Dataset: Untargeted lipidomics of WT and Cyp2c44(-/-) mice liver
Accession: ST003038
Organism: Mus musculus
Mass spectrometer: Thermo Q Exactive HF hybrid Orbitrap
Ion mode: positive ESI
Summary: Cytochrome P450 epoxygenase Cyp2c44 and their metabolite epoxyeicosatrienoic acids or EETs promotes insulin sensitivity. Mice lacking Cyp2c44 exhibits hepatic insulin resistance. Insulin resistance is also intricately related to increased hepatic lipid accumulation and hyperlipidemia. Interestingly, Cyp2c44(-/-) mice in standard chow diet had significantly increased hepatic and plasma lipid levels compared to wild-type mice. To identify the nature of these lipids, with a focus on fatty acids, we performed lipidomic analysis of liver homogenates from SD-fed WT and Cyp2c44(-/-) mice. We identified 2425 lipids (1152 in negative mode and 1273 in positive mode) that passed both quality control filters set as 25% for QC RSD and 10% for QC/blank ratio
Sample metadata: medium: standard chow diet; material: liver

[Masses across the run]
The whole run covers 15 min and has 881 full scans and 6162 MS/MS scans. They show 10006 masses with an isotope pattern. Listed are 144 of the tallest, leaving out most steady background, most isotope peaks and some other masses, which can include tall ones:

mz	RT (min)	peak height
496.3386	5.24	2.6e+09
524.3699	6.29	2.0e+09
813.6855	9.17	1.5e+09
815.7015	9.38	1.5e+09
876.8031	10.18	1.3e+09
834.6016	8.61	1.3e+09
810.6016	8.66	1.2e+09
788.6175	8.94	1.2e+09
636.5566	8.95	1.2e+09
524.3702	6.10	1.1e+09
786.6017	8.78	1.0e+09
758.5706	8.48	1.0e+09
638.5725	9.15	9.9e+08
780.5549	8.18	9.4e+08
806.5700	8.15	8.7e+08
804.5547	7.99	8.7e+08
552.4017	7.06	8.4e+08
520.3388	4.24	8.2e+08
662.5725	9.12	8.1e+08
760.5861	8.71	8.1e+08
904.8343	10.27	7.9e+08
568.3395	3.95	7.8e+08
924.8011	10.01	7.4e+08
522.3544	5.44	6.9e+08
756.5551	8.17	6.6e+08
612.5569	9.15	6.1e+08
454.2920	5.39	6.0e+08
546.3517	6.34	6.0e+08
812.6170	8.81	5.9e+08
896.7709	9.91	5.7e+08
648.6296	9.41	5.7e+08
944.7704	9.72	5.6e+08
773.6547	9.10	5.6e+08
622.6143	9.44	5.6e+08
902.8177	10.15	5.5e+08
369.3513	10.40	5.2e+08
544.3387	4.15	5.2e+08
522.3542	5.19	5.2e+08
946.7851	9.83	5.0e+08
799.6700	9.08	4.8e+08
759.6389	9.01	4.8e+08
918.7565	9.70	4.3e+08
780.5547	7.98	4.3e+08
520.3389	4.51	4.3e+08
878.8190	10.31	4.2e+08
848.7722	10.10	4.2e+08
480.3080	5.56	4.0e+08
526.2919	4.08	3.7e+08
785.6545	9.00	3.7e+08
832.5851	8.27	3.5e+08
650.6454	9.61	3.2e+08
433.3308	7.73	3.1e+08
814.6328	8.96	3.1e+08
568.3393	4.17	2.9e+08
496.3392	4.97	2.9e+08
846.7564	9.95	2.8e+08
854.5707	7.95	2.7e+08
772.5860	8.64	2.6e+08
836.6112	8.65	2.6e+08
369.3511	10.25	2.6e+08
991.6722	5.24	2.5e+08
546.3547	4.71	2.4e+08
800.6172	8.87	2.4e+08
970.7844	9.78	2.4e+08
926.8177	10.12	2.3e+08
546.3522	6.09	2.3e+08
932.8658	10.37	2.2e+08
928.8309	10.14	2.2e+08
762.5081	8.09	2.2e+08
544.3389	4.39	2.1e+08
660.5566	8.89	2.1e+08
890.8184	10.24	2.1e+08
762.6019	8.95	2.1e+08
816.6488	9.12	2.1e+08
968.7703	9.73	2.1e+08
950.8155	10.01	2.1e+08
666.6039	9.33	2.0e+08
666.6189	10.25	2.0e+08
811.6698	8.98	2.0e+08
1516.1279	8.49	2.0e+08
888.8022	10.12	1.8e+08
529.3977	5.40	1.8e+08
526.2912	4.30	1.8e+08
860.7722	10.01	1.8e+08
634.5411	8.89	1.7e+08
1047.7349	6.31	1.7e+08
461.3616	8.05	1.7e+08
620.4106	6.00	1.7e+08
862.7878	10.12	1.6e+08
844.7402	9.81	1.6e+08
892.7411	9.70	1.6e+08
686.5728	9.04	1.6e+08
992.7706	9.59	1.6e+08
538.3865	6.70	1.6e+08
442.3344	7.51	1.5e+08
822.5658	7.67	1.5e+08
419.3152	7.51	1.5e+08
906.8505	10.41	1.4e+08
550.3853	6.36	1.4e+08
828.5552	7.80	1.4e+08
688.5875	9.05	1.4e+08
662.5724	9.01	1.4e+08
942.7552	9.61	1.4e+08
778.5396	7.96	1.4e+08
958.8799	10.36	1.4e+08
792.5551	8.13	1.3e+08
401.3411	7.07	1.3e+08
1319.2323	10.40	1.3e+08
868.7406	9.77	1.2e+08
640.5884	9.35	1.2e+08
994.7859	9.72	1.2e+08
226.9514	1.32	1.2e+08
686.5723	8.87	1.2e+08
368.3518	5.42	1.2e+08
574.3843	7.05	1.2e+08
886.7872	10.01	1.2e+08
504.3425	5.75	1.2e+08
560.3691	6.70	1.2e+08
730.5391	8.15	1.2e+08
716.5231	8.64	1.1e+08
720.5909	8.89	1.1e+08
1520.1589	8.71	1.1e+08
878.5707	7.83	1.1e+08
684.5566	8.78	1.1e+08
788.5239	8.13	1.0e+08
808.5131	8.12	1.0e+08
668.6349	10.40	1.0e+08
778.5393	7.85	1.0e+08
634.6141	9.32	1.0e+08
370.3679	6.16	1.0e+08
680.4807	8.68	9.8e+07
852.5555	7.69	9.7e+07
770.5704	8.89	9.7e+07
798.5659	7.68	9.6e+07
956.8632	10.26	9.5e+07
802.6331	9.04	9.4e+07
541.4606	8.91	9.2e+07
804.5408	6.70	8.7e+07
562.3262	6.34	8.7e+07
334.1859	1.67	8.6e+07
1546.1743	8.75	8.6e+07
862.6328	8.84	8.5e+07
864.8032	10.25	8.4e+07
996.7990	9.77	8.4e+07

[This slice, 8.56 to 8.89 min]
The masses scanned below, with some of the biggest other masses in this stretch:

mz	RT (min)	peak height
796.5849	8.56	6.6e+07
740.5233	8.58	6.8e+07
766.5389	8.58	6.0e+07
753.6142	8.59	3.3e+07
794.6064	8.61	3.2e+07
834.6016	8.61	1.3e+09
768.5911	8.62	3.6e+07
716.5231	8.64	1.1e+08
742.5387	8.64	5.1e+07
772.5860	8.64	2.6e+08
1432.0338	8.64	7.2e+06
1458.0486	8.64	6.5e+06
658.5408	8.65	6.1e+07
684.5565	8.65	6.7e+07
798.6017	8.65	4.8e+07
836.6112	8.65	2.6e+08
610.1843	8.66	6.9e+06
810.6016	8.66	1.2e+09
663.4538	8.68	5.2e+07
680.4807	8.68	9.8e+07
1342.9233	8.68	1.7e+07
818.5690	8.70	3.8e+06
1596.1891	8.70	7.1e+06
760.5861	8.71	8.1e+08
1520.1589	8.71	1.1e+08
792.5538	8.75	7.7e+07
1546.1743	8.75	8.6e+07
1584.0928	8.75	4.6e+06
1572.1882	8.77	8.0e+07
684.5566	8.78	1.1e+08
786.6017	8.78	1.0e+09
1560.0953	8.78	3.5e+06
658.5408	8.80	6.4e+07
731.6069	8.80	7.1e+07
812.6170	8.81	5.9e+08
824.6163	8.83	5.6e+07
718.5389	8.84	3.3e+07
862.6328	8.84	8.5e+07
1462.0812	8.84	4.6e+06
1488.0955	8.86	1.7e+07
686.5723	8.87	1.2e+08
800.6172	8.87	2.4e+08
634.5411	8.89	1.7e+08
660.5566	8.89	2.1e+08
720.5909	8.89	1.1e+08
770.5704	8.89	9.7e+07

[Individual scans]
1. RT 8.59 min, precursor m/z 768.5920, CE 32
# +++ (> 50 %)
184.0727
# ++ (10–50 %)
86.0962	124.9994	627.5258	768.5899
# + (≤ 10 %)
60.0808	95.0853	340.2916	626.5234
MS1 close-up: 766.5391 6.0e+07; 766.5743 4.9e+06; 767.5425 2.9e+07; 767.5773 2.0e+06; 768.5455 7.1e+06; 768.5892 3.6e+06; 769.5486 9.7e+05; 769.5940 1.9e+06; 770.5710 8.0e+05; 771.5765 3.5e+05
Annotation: Tentative composition C44H83NO7P+. The spectrum may be mixed.
Peak formulas, by exact mass:
m/z 60.0808 C3H10N+
m/z 86.0962 C5H12N+
m/z 124.9994 C2H6O4P+
m/z 184.0727 C5H15NO4P+
m/z 768.5899 C44H83NO7P+ precursor

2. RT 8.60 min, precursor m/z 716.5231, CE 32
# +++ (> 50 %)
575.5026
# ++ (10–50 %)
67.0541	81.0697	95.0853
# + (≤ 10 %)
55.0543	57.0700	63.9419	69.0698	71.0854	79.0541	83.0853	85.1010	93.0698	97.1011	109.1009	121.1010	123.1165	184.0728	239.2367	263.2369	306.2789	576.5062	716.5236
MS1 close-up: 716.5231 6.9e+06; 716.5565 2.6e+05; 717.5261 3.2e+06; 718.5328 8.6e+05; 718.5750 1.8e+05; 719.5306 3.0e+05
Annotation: PE 34:2, C39H74NO8P, [M+H]+; phosphatidylethanolamine by its class-specific fragments.
Peak formulas, by exact mass:
m/z 57.0700 C4H9+
m/z 67.0541 C5H7+
m/z 69.0698 C5H9+
m/z 71.0854 C5H11+
m/z 81.0697 C6H9+
m/z 83.0853 C6H11+
m/z 95.0853 C7H11+
m/z 109.1009 C8H13+
m/z 575.5026 C37H67O4+ (loss of C2H8NO4P)
m/z 716.5236 C39H75NO8P+ precursor

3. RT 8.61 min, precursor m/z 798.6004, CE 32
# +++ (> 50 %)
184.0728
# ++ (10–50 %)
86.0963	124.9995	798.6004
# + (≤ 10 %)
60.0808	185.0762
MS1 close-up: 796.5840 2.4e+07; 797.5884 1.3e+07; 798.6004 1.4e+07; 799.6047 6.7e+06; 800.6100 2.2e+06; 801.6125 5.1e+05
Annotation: Tentative composition C45H85NO8P+. Class: Glycerophospholipids.
Peak formulas, by exact mass:
m/z 86.0963 C5H12N+
m/z 124.9995 C2H6O4P+
m/z 184.0728 C5H15NO4P+
m/z 798.6004 C45H85NO8P+ precursor

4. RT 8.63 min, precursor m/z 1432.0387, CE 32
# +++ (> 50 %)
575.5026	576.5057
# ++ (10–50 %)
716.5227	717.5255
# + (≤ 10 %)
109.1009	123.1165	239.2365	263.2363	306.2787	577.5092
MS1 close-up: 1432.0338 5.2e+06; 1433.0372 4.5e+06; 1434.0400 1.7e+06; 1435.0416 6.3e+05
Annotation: Appears at about the same time as scan 2, and together they fit one molecule, C39H74NO8P, as [M+H]+ there and [2M+H]+ here. That would make the ion C78H149N2O16P2+.

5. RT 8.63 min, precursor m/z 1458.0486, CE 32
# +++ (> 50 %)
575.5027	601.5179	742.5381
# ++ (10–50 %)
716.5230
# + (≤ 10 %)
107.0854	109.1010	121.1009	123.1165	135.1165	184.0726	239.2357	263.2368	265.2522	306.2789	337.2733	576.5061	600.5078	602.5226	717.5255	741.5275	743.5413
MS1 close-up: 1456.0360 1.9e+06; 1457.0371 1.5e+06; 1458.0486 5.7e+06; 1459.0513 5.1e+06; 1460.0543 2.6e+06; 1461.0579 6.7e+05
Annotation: Tentative composition C78H152N2NaO16P2+. This ion alone may not settle the call. Some main peaks are unassigned, so the spectrum may be mixed.

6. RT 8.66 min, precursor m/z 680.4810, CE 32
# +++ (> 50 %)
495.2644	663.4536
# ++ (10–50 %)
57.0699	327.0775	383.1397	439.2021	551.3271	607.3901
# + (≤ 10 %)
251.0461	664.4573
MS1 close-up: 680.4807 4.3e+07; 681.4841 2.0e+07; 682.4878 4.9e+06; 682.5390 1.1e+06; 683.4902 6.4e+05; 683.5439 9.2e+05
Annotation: Likely Tris(2,4-di-tert-butylphenyl)phosphate, CC(C)(C)c1ccc(OP(=O)(Oc2ccc(C(C)(C)C)cc2C(C)(C)C)Oc2ccc(C(C)(C)C)cc2C(C)(C)C)c(C(C)(C)C)c1 or a close isomer (C42H63O4P, [M+NH4]+). Class: Organic phosphoric acids and derivatives.
Possible structures for C42H63O4P [M+NH4]+ (probability):
Tris(2,4-di-tert-butylphenyl)phosphate, CC(C)(C)c1ccc(OP(=O)(Oc2ccc(C(C)(C)C)cc2C(C)(C)C)Oc2ccc(C(C)(C)C)cc2C(C)(C)C)c(C(C)(C)C)c1 (0.36)
other (0.64)
Peak formulas, by exact mass:
m/z 57.0699 C4H9+
m/z 327.0775 C18H16O4P+
m/z 383.1397 C22H24O4P+
m/z 439.2021 C26H32O4P+
m/z 495.2644 C30H40O4P+ (loss of C12H27N)
m/z 551.3271 C34H48O4P+ (loss of C8H19N)
m/z 607.3901 C38H56O4P+ (loss of C4H11N)
m/z 663.4536 C42H64O4P+ (loss of NH3)

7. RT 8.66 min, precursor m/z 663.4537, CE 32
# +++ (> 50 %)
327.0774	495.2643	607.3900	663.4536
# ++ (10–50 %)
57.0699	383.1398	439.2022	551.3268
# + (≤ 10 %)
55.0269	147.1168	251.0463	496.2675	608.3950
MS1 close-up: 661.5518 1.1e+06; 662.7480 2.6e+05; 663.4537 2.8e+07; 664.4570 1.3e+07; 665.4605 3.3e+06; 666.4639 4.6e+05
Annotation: Appears at about the same time as scan 6, and the two masses fit one molecule, C42H63O4P, as [M+NH4]+ there and [M+H]+ here. C42H63O4P, [M+H]+: Tris(2,4-di-tert-butylphenyl)phosphate or an isomer (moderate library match). CC(C)(C)c1ccc(OP(=O)(Oc2ccc(C(C)(C)C)cc2C(C)(C)C)Oc2ccc(C(C)(C)C)cc2C(C)(C)C)c(C(C)(C)C)c1.
Peak formulas, by exact mass:
m/z 327.0774 C18H16O4P+
m/z 383.1398 C22H24O4P+
m/z 439.2022 C26H32O4P+
m/z 495.2643 C30H40O4P+ (loss of C12H24)
m/z 551.3268 C34H48O4P+ (loss of C8H16)
m/z 607.3900 C38H56O4P+ (loss of C4H8)
m/z 663.4536 C42H64O4P+ precursor

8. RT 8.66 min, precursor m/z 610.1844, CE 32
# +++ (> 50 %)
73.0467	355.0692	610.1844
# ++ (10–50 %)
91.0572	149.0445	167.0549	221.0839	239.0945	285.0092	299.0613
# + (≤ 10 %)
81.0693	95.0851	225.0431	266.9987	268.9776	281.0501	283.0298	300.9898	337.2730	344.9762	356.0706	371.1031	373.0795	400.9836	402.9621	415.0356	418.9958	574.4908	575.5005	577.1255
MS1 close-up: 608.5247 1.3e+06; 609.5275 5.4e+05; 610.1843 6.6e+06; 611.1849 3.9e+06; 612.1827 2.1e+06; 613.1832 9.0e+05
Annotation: Likely siloxane background ion.

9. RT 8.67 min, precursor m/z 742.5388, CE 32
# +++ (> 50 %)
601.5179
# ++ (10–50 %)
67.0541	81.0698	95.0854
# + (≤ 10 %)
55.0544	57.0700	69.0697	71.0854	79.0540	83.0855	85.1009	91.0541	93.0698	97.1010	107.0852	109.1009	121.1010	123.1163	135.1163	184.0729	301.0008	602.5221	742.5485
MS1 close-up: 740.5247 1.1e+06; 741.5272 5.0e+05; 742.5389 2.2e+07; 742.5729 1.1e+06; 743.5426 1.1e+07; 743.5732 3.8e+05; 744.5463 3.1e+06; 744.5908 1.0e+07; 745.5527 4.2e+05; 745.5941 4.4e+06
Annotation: Tentative composition C39H78NNaO8P+. This ion alone may not settle the call.
Peak formulas, by exact mass:
m/z 55.0544 C4H7+
m/z 57.0700 C4H9+
m/z 67.0541 C5H7+
m/z 69.0697 C5H9+
m/z 71.0854 C5H11+
m/z 81.0698 C6H9+
m/z 83.0855 C6H11+
m/z 93.0698 C7H9+
m/z 95.0854 C7H11+
m/z 109.1009 C8H13+

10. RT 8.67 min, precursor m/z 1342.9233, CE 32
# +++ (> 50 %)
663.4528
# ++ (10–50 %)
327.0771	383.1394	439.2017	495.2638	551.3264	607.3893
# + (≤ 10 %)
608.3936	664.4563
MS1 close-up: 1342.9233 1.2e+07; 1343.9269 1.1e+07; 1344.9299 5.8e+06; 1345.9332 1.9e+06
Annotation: Appears at about the same time as scan 6, and the two masses fit one molecule, C42H63O4P, as [M+NH4]+ there and [2M+NH4]+ here. That would make the ion C84H130NO8P2+.

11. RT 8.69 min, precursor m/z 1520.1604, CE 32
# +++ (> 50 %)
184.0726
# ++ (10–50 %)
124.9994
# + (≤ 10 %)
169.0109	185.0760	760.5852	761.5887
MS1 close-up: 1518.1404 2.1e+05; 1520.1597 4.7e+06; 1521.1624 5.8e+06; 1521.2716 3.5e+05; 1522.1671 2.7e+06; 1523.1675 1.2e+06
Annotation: Probably PC 34:1, C42H82NO8P, as [2M+H]+. This ion alone may not settle the call.
Peak formulas, by exact mass:
m/z 124.9994 C2H6O4P+
m/z 184.0726 C5H15NO4P+

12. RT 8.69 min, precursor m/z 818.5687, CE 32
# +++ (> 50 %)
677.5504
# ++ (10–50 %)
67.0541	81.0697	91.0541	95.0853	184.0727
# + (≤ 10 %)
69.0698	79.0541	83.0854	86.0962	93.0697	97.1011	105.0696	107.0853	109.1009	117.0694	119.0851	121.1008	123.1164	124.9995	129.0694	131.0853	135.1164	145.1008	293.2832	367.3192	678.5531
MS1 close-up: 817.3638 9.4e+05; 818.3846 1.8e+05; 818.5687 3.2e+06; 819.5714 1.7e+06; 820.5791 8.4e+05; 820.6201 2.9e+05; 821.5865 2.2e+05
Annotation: The ion is C47H81NO8P+. Class: Glycerophospholipids.
Peak formulas, by exact mass:
m/z 67.0541 C5H7+
m/z 69.0698 C5H9+
m/z 79.0541 C6H7+
m/z 81.0697 C6H9+
m/z 83.0854 C6H11+
m/z 86.0962 C5H12N+
m/z 91.0541 C7H7+
m/z 93.0697 C7H9+
m/z 95.0853 C7H11+
m/z 97.1011 C7H13+
m/z 105.0696 C8H9+
m/z 109.1009 C8H13+
m/z 124.9995 C2H6O4P+
m/z 131.0853 C10H11+
m/z 184.0727 C5H15NO4P+
m/z 677.5504 C45H73O4+ (loss of C2H8NO4P)

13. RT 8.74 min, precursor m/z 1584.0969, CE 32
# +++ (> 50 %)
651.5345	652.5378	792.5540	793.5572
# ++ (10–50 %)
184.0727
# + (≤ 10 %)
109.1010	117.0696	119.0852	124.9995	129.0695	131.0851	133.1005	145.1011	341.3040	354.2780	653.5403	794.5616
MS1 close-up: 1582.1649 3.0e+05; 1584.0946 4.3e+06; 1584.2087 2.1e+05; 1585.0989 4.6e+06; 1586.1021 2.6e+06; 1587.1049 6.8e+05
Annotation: The ion is C90H157N2O16P2+. This ion alone may not settle the call. Some main peaks are unassigned, so the spectrum may be mixed.

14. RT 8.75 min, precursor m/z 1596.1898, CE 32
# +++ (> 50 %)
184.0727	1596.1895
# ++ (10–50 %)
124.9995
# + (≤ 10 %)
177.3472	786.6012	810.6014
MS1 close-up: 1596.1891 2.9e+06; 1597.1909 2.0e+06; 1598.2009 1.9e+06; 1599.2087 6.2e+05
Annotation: Tentative composition C90H169N2O16P2+.
Peak formulas, by exact mass:
m/z 124.9995 C2H6O4P+
m/z 184.0727 C5H15NO4P+
m/z 1596.1895 C90H169N2O16P2+ precursor

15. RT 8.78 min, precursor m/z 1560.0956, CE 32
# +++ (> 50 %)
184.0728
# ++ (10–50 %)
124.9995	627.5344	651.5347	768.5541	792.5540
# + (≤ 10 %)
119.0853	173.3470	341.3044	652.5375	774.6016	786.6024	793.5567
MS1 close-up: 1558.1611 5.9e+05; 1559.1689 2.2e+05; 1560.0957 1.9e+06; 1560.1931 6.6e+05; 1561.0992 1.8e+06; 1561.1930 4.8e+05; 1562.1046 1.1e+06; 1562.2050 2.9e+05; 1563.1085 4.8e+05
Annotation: Probably PC 36:5, C44H78NO8P, as [2M+H]+. This ion alone may not settle the call.
Peak formulas, by exact mass:
m/z 124.9995 C2H6O4P+
m/z 184.0728 C5H15NO4P+
m/z 341.3044 C21H41O3+

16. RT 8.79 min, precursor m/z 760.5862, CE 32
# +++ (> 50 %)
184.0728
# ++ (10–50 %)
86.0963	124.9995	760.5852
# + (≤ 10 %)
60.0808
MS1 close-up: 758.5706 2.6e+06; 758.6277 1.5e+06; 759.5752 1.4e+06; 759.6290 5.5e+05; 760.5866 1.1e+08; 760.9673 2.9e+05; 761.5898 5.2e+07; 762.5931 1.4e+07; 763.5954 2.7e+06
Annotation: Elutes with scan 11, and together they fit one molecule, C42H82NO8P, as [2M+H]+ there and [M+H]+ here. Level 3: PC 34:1 | C42H82NO8P | [M+H]+. Only the total of carbons and double bonds is known.
Peak formulas, by exact mass:
m/z 60.0808 C3H10N+
m/z 86.0963 C5H12N+
m/z 124.9995 C2H6O4P+
m/z 184.0728 C5H15NO4P+
m/z 760.5852 C42H83NO8P+ precursor

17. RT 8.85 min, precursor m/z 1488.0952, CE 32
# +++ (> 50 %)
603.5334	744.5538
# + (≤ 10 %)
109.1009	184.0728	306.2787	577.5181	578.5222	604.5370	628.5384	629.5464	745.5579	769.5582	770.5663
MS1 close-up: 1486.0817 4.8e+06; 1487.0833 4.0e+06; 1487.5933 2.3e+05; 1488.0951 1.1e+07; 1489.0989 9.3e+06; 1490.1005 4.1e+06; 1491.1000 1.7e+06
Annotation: The ion is C82H157N2O16P2+. This ion alone may not settle the call. Some main peaks are unassigned, so the spectrum may be mixed.

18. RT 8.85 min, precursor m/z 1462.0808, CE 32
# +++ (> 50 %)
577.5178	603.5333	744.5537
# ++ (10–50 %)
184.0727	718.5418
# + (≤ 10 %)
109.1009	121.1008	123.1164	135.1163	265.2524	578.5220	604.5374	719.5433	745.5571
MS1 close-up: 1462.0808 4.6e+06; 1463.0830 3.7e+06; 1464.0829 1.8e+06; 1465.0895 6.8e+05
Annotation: The ion is C78H156N2NaO16P2+. This ion alone may not settle the call. Some main peaks are unassigned, so the spectrum may be mixed.

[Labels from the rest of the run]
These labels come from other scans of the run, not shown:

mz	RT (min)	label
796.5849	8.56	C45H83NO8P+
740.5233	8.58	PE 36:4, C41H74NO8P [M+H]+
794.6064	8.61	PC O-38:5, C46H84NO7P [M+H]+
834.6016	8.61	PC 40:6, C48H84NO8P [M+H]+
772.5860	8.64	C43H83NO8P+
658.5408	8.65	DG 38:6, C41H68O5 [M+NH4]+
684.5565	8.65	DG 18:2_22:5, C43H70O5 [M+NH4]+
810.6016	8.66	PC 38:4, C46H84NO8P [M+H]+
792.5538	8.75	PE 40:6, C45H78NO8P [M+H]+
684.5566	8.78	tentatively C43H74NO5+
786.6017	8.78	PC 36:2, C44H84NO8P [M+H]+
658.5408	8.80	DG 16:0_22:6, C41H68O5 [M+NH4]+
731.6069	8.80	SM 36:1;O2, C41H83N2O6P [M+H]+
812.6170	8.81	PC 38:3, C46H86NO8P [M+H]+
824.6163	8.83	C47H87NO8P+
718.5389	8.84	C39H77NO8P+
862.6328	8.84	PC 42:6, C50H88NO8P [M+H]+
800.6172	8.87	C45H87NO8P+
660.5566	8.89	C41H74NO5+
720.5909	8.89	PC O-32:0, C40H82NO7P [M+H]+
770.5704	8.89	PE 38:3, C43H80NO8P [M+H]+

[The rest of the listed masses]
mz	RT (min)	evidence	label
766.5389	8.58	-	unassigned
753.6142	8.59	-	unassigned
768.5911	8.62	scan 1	tentatively C44H83NO7P+ (the spectrum may be mixed)
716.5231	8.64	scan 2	PE 34:2, C39H74NO8P [M+H]+
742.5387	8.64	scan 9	tentatively C39H78NNaO8P+
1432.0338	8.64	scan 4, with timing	probably [2M+H]+ of the molecule that gives 716.5231 (PE 34:2)
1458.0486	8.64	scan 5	tentatively C78H152N2NaO16P2+ (the spectrum may be mixed)
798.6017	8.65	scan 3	tentatively C45H85NO8P+
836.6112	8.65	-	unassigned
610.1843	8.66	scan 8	probably a siloxane background ion
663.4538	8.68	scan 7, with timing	probably [M+H]+ of the molecule that gives 680.4807 (likely Tris(2,4-di-tert-butylphenyl)phosphate or an isomer), usually a lab contaminant
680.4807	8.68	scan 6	likely Tris(2,4-di-tert-butylphenyl)phosphate or an isomer, C42H63O4P [M+NH4]+, usually a lab contaminant
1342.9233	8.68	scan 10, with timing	probably [2M+NH4]+ of the molecule that gives 680.4807 (likely Tris(2,4-di-tert-butylphenyl)phosphate or an isomer), usually a lab contaminant
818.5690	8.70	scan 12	C47H81NO8P+
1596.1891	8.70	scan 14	tentatively C90H169N2O16P2+
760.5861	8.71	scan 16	PC 34:1, C42H82NO8P [M+H]+
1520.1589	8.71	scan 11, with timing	probably [2M+H]+ of the molecule that gives 760.5861 (PC 34:1)
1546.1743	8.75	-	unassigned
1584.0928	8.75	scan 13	probably C90H157N2O16P2+ (the spectrum may be mixed)
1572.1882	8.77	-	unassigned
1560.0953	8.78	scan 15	likely PC 36:5, C44H78NO8P [2M+H]+
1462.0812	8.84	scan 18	probably C78H156N2NaO16P2+ (the spectrum may be mixed)
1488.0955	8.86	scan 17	probably C82H157N2O16P2+ (the spectrum may be mixed)
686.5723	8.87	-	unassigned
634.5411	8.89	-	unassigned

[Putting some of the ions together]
- At 8.64 min, 2 masses probably come from one molecule, PE 34:2 (C39H74NO8P): 716.5231 [M+H]+ and 1432.0338 [2M+H]+.
- At 8.68 min, 3 masses probably come from one molecule, likely Tris(2,4-di-tert-butylphenyl)phosphate or an isomer (C42H63O4P), usually a lab contaminant: 680.4807 [M+NH4]+, 663.4538 [M+H]+ and 1342.9233 [2M+NH4]+.
- At 8.71 min, 2 masses probably come from one molecule, PC 34:1 (C42H82NO8P): 760.5861 [M+H]+ and 1520.1589 [2M+H]+.